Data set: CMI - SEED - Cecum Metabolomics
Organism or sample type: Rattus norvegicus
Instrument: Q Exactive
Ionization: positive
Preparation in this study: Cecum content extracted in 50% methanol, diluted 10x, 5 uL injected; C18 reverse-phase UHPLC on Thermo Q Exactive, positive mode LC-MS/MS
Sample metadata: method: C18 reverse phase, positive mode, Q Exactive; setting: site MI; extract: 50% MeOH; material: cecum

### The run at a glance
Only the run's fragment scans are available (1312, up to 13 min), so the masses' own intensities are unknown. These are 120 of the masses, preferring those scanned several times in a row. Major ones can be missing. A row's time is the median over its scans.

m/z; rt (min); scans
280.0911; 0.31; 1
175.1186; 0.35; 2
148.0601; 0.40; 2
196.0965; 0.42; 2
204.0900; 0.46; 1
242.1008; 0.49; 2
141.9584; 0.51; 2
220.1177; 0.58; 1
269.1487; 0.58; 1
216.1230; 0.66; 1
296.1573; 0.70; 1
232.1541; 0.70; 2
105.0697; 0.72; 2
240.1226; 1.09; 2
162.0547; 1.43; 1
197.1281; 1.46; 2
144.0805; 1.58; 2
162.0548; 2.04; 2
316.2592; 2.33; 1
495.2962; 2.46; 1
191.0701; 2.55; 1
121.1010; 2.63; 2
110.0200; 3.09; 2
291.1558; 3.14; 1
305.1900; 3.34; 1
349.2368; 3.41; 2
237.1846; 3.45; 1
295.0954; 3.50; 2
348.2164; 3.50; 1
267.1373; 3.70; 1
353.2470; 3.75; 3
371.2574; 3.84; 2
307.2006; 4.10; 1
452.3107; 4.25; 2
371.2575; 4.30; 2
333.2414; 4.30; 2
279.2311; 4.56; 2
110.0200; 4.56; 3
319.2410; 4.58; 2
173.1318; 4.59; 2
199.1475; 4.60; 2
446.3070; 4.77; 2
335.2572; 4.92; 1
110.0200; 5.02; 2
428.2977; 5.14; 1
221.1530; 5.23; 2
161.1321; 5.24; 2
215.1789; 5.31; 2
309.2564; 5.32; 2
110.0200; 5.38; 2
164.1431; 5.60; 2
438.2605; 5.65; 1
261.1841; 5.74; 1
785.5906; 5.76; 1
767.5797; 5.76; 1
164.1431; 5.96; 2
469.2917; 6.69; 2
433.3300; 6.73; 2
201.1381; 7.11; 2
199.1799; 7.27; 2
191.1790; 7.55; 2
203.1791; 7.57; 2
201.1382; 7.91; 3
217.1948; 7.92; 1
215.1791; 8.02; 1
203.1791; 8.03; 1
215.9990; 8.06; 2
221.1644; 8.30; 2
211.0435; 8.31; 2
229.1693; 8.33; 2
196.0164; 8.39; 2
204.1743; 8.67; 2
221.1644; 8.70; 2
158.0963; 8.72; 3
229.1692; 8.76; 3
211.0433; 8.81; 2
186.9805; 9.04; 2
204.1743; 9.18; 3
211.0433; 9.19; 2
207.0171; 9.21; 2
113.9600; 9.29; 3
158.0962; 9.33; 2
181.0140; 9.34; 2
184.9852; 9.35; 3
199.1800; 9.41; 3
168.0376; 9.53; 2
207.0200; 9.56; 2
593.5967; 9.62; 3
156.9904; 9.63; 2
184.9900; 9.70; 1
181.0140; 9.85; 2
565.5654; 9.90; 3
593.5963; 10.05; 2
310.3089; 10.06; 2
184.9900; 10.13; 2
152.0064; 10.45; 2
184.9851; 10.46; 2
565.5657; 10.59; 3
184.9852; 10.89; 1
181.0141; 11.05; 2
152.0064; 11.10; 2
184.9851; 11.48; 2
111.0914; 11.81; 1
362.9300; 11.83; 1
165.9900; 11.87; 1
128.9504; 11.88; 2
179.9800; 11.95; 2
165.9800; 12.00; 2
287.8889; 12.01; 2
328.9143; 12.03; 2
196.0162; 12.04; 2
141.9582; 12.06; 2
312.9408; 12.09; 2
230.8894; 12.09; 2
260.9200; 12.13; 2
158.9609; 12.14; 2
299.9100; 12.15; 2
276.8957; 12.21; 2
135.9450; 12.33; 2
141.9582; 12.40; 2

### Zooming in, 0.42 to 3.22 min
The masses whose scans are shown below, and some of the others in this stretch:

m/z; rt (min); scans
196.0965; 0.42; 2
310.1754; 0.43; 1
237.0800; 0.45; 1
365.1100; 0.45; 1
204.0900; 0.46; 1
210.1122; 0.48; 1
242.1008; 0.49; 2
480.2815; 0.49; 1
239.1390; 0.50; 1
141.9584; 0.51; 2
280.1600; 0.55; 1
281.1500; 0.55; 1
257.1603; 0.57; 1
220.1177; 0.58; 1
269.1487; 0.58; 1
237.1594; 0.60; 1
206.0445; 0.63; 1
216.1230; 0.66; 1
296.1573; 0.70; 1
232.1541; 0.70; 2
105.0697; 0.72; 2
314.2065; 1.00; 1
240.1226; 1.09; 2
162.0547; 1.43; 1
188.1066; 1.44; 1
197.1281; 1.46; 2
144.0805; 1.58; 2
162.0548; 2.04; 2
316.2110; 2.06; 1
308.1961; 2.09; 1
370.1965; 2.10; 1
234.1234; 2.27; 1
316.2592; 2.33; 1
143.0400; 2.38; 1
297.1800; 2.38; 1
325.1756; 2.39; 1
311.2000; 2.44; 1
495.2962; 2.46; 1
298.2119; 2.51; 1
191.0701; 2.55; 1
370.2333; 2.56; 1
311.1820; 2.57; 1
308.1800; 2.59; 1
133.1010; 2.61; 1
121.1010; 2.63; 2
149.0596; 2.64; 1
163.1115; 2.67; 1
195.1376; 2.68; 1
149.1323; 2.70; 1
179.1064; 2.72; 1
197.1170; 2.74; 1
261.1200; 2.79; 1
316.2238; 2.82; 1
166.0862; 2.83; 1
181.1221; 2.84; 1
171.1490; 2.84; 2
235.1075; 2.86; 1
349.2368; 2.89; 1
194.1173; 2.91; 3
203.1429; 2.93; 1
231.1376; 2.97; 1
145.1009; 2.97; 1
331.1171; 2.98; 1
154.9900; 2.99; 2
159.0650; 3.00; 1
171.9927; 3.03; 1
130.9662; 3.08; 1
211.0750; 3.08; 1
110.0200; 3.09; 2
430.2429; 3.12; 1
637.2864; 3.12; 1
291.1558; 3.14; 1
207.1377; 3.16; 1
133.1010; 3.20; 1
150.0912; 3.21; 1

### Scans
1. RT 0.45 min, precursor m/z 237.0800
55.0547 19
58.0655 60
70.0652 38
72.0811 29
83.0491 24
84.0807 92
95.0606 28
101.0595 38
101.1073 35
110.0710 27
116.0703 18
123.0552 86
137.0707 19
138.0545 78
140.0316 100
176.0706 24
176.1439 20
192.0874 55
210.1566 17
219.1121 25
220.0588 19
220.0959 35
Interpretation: Fragments with one fitting formula: 137.0707 C7H9N2O+, 123.0552 C6H7N2O+, 110.0710 C5H8N3+, 101.0595 C5H9O2+, 95.0606 C5H7N2+, 84.0807 C5H10N+, 83.0491 C5H7O+, 72.0811 C4H10N+, 70.0652 C4H8N+, 58.0655 C3H8N+, 55.0547 C4H7+. Often a marker: 110.0710 (histidine immonium), 84.0807 (lysine or pipecolate immonium), 70.0652 (proline immonium); isomers are possible.

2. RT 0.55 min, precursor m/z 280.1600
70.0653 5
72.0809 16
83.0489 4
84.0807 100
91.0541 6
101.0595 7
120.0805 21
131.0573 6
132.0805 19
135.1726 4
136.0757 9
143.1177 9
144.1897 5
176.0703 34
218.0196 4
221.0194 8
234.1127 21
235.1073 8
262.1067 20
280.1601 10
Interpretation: Fragments with one fitting formula: 72.0809 C4H10N+, 70.0653 C4H8N+.

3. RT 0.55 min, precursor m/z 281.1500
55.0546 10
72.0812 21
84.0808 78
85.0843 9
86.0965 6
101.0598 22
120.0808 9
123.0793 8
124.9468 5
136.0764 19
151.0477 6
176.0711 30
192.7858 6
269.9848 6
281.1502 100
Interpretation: Best ion formula, uncertain: C14H21N2O4+. This scan alone may not settle the call.
Assigned peaks:
  m/z 281.1502 C14H21N2O4+ (precursor)
  m/z 176.0711 C10H10NO2+
  m/z 123.0793 C8H11O+
  m/z 120.0808 C8H10N+
  m/z 101.0598 C5H9O2+
  m/z 86.0965 C5H12N+
  m/z 84.0808 C5H10N+
  m/z 72.0812 C4H10N+
  m/z 55.0546 C4H7+
Structure candidates for C14H20N2O4 [M+H]+, most likely first:
  Val-Tyr, CC(C)C(N)C(=O)NC(Cc1ccc(O)cc1)C(=O)O (10%)
  none of these (90%)

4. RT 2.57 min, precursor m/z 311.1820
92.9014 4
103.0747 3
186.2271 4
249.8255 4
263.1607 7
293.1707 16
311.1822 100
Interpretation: Best ion formula, uncertain: C15H28NaO5+.
Assigned peaks:
  m/z 311.1822 C15H28NaO5+ (precursor)
  m/z 293.1707 C15H26NaO4+ (H2O lost)
  m/z 263.1607 C14H24NaO3+ (CH4O2 lost)
  m/z 103.0747 C5H11O2+

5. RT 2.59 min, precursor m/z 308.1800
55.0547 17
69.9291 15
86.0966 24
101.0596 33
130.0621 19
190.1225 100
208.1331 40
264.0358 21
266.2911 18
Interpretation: Fragments with one fitting formula: 101.0596 C5H9O2+, 86.0966 C5H12N+, 55.0547 C4H7+. Often a marker: 86.0966 (leucine or isoleucine immonium); isomers are possible.

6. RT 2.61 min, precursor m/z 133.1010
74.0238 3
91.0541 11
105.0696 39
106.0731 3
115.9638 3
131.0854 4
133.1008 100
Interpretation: Ion formula C10H13+; adduct and structure open. This scan alone may not settle the call.
Assigned peaks:
  m/z 133.1008 C10H13+ (precursor)
  m/z 105.0696 C8H9+ (C2H4 lost)
  m/z 91.0541 C7H7+ (C3H6 lost)

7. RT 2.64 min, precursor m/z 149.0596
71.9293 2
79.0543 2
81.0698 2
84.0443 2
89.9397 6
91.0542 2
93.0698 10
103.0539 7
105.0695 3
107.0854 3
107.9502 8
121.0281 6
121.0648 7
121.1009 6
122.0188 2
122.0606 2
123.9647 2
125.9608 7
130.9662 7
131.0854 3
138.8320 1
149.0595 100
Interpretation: Best ion formula, uncertain: C9H9O2+.

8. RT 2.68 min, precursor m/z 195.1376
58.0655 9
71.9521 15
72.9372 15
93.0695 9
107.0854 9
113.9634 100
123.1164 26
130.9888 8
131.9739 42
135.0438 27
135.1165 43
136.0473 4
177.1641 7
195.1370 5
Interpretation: Likely formula C12H18O2 ([M+H]+, ion C12H19O2+). Some main peaks are unassigned, so the spectrum may be mixed.

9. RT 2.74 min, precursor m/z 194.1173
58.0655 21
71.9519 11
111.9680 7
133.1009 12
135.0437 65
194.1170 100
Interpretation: [M]+ of C11H16NO2; best candidate, uncertain: (4-carboxyphenyl)methyl-trimethylazanium, C[N+](C)(C)Cc1ccc(C(=O)O)cc1.
Assigned peaks:
  m/z 194.1170 C11H16NO2+ (precursor)
  m/z 135.0437 C8H7O2+ (C3H9N lost)
  m/z 133.1009 C10H13+ (CH3NO2 lost)
  m/z 58.0655 C3H8N+
Structure candidates for C11H16NO2 [M]+, most likely first:
  (4-carboxyphenyl)methyl-trimethylazanium, C[N+](C)(C)Cc1ccc(C(=O)O)cc1 (55%)
  (3-carboxyphenyl)methyl-trimethylazanium, C[N+](C)(C)Cc1cccc(C(=O)O)c1 (6%)
  none of these (39%)

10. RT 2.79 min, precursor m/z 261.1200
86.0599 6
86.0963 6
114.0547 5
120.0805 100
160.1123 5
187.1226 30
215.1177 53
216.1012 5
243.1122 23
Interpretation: Best ion formula, uncertain: C14H17N2O3+.
Assigned peaks:
  m/z 243.1122 C14H15N2O2+ (H2O lost)
  m/z 216.1012 C13H14NO2+ (CH3NO lost)
  m/z 215.1177 C13H15N2O+ (CH2O2 lost)
  m/z 187.1226 C12H15N2+ (C2H2O3 lost)
  m/z 160.1123 C11H14N+
  m/z 120.0805 C8H10N+
  m/z 114.0547 C5H8NO2+
  m/z 86.0963 C5H12N+
  m/z 86.0599 C4H8NO+

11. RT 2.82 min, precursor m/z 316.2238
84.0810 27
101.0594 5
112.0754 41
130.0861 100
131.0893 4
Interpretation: Likely formula C15H29N3O4 ([M+H]+, ion C15H30N3O4+). This scan alone may not settle the call.
Assigned peaks:
  m/z 130.0861 C6H12NO2+
  m/z 112.0754 C6H10NO+
  m/z 101.0594 C5H9O2+
  m/z 84.0810 C5H10N+

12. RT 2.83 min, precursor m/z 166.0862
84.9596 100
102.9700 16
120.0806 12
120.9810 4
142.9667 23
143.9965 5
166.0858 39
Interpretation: Ion formula C9H12NO2+; adduct and structure open. Some main peaks are unassigned, so the spectrum may be mixed.

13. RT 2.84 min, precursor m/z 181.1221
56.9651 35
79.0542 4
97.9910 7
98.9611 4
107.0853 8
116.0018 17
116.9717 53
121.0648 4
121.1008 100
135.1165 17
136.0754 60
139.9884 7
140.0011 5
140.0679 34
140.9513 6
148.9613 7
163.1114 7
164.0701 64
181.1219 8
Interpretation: Likely formula C11H16O2 ([M+H]+, ion C11H17O2+). Some main peaks are unassigned, so the spectrum may be mixed.

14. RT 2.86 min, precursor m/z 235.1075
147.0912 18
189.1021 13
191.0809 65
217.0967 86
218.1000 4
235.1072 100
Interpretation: [M+H]+ of C12H14N2O3; best candidate, uncertain: 4-(2-hydroxyethyl)-6,7-dimethyl-1H-quinoxaline-2,3-dione, Cc1cc2[nH]c(=O)c(=O)n(CCO)c2cc1C.
Assigned peaks:
  m/z 235.1072 C12H15N2O3+ (precursor)
  m/z 217.0967 C12H13N2O2+ (H2O lost)
  m/z 191.0809 C10H11N2O2+ (C2H4O lost)
  m/z 189.1021 C11H13N2O+ (CH2O2 lost)
  m/z 147.0912 C9H11N2+ (C3H4O3 lost)
Structure candidates for C12H14N2O3 [M+H]+, most likely first:
  4-(2-hydroxyethyl)-6,7-dimethyl-1H-quinoxaline-2,3-dione, Cc1cc2[nH]c(=O)c(=O)n(CCO)c2cc1C (56%)
  none of these (44%)

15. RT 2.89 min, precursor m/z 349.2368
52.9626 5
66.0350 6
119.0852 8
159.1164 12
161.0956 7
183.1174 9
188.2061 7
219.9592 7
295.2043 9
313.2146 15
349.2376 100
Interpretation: Ion formula C21H33O4+; adduct and structure open. Class: Steroids and steroid derivatives.
Assigned peaks:
  m/z 349.2376 C21H33O4+ (precursor)
  m/z 313.2146 C21H29O2+ (2 H2O lost)
  m/z 295.2043 C21H27O+ (3 H2O lost)
  m/z 183.1174 C14H15+
  m/z 161.0956 C11H13O+
  m/z 159.1164 C12H15+
  m/z 119.0852 C9H11+

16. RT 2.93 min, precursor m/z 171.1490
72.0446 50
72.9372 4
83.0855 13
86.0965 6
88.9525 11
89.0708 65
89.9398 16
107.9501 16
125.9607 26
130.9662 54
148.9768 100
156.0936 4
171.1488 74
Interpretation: Best ion formula, uncertain: C9H19N2O+. Some main peaks are unassigned, so the spectrum may be mixed.

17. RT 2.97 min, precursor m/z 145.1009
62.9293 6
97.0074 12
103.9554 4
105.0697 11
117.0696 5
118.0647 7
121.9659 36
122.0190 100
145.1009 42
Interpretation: Ion formula C11H13+; adduct and structure open. This scan alone may not settle the call. Some main peaks are unassigned, so the spectrum may be mixed.

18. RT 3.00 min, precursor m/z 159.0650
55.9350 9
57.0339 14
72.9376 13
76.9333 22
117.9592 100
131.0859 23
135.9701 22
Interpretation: Reads as inorganic or metal-containing ion. This scan alone may not settle the call.

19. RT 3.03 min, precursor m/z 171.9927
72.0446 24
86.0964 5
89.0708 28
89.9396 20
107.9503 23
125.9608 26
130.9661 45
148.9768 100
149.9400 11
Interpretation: Reads as inorganic or metal-containing ion.

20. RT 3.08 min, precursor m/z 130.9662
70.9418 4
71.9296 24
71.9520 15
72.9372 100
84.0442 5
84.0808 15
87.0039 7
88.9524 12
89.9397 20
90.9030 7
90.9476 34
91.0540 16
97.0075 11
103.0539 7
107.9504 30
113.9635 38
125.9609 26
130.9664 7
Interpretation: Reads as inorganic or metal-containing ion.

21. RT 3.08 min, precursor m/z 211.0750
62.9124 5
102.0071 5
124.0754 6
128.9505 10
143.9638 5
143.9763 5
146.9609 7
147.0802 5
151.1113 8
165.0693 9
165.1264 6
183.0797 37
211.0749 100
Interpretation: Ion formula C14H11O2+; adduct and structure open. This scan alone may not settle the call.

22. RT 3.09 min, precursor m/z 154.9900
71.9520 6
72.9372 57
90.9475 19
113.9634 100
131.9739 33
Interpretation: Reads as inorganic or metal-containing ion.

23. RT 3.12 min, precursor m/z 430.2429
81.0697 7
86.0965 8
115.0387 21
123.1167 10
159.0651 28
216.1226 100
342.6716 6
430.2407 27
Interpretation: [M+H]+ of C21H35NO8, probably COC(=O)CCC(=O)OCCN1C(C)(C)CC(OC(=O)CCC(=O)OC)CC1(C)C. Class: Carboxylic acids and derivatives.
Assigned peaks:
  m/z 430.2407 C21H36NO8+ (precursor)
  m/z 216.1226 C10H18NO4+
  m/z 159.0651 C7H11O4+ (piece *CCOC(=O)CCC(=O)OC)
  m/z 123.1167 C9H15+
  m/z 115.0387 C5H7O3+ (piece *C(=O)CCC(=O)OC)
  m/z 86.0965 C5H12N+
  m/z 81.0697 C6H9+
Structure candidates for C21H35NO8 [M+H]+, most likely first:
  COC(=O)CCC(=O)OCCN1C(C)(C)CC(OC(=O)CCC(=O)OC)CC1(C)C (76%)
  none of these (24%)

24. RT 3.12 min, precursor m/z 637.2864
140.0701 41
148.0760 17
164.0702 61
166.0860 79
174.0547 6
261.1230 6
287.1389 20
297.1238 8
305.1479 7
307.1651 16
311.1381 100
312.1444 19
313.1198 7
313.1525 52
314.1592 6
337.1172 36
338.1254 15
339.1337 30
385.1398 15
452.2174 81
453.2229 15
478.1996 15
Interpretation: Best ion formula, uncertain: C33H41N4O9+. This scan alone may not settle the call.
Assigned peaks:
  m/z 478.1996 C31H28NO4+
  m/z 452.2174 C25H30N3O5+
  m/z 385.1398 C20H21N2O6+
  m/z 339.1337 C19H19N2O4+
  m/z 338.1254 C19H18N2O4+•
  m/z 337.1172 C19H17N2O4+
  m/z 314.1592 C15H24NO6+
  m/z 313.1525 C15H23NO6+•
  m/z 311.1381 C18H19N2O3+
  m/z 307.1651 C16H23N2O4+
  m/z 305.1479 C16H21N2O4+
  m/z 297.1238 C17H17N2O3+
  m/z 287.1389 C16H19N2O3+
  m/z 261.1230 C14H17N2O3+
  m/z 174.0547 C10H8NO2+
  m/z 166.0860 C9H12NO2+
  m/z 164.0702 C9H10NO2+
  m/z 148.0760 C9H10NO+
  m/z 140.0701 C7H10NO2+

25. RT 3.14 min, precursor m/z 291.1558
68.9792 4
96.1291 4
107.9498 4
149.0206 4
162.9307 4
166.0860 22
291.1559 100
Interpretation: Best ion formula, uncertain: C15H24NaO4+. This scan alone may not settle the call.

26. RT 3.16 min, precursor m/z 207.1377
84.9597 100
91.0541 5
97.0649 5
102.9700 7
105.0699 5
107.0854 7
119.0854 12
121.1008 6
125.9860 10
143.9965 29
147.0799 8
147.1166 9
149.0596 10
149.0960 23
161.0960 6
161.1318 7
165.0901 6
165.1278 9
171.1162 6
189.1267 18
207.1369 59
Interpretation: Best ion formula, uncertain: C13H19O2+. Some main peaks are unassigned, so the spectrum may be mixed.

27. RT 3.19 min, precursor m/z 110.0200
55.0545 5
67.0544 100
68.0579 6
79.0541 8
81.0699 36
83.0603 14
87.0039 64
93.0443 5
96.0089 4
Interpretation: Reads as inorganic or metal-containing ion. This scan alone may not settle the call.

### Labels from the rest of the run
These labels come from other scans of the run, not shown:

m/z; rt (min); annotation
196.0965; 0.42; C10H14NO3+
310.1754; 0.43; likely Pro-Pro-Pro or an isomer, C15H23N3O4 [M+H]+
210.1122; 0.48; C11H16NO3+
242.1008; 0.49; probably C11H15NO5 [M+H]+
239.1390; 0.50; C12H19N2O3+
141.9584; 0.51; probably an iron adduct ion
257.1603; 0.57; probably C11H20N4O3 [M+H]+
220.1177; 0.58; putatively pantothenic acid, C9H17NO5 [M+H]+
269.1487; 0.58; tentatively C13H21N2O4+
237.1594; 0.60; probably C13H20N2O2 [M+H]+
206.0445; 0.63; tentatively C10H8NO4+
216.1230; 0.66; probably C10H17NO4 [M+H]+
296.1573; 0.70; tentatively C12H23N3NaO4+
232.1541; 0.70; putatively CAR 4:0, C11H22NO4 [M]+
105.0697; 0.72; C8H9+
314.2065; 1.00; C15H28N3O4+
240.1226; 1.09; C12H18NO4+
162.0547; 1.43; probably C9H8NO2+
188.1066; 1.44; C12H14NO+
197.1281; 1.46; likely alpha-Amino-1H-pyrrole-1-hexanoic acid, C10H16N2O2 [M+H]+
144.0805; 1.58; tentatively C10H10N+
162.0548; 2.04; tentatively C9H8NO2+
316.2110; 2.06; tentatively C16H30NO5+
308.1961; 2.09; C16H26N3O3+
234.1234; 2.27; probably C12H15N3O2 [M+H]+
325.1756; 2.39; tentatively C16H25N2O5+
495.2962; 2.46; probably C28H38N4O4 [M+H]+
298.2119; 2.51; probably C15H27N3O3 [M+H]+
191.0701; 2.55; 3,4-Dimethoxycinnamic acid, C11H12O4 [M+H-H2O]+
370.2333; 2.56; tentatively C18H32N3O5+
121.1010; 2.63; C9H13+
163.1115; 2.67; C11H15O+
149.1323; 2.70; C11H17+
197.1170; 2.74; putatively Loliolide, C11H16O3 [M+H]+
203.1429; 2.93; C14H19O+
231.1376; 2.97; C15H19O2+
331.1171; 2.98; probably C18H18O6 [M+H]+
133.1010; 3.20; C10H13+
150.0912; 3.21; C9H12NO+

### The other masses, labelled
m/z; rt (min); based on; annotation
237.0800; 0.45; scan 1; unlabelled
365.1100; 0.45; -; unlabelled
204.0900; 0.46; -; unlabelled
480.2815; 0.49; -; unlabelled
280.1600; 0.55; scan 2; unlabelled
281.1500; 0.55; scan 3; tentatively C14H21N2O4+
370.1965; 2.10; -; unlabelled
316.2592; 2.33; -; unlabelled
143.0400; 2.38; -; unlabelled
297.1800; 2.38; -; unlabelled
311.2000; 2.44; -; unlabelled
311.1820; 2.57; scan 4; tentatively C15H28NaO5+
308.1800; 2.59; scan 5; unlabelled
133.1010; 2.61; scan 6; probably C10H13+
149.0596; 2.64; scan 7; tentatively C9H9O2+
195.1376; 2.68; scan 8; probably C12H18O2 [M+H]+ (the spectrum may be mixed)
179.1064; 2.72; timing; probably [M+H-H2O]+ of the molecule that gives 197.1170 (putatively Loliolide)
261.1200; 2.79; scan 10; tentatively C14H17N2O3+
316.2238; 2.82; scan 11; probably C15H29N3O4 [M+H]+
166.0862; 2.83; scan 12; probably C9H12NO2+ (the spectrum may be mixed)
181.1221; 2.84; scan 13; probably C11H16O2 [M+H]+ (the spectrum may be mixed)
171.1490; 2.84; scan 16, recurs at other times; tentatively C9H19N2O+ (the spectrum may be mixed) (perhaps background, or a peak's tail)
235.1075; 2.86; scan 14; tentatively 4-(2-hydroxyethyl)-6,7-dimethyl-1H-quinoxaline-2,3-dione, C12H14N2O3 [M+H]+
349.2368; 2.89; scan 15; C21H33O4+
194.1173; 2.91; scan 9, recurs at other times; tentatively (4-carboxyphenyl)methyl-trimethylazanium, C11H16NO2 [M]+, usually a lab contaminant (perhaps background, or a peak's tail)
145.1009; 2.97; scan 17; probably C11H13+ (the spectrum may be mixed)
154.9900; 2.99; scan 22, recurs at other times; probably an inorganic or metal-containing ion (perhaps background, or a peak's tail)
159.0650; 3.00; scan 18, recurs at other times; probably an inorganic or metal-containing ion (perhaps background, or a peak's tail)
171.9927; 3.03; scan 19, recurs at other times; probably an inorganic or metal-containing ion (perhaps background, or a peak's tail)
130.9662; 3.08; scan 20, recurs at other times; probably an inorganic or metal-containing ion (perhaps background, or a peak's tail)
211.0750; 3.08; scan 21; probably C14H11O2+
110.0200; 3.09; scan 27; probably an inorganic or metal-containing ion
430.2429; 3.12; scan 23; likely COC(=O)CCC(=O)OCCN1C(C)(C)CC(OC(=O)CCC(=O)OC)CC1(C)C, C21H35NO8 [M+H]+, usually a lab contaminant
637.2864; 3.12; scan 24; tentatively C33H41N4O9+
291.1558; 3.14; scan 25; tentatively C15H24NaO4+
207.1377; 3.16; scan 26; tentatively C13H19O2+ (the spectrum may be mixed)

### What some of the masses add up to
- At 2.74 min, 2 masses probably come from one molecule, putatively Loliolide (C11H16O3): 197.1170 [M+H]+ and 179.1064 [M+H-H2O]+.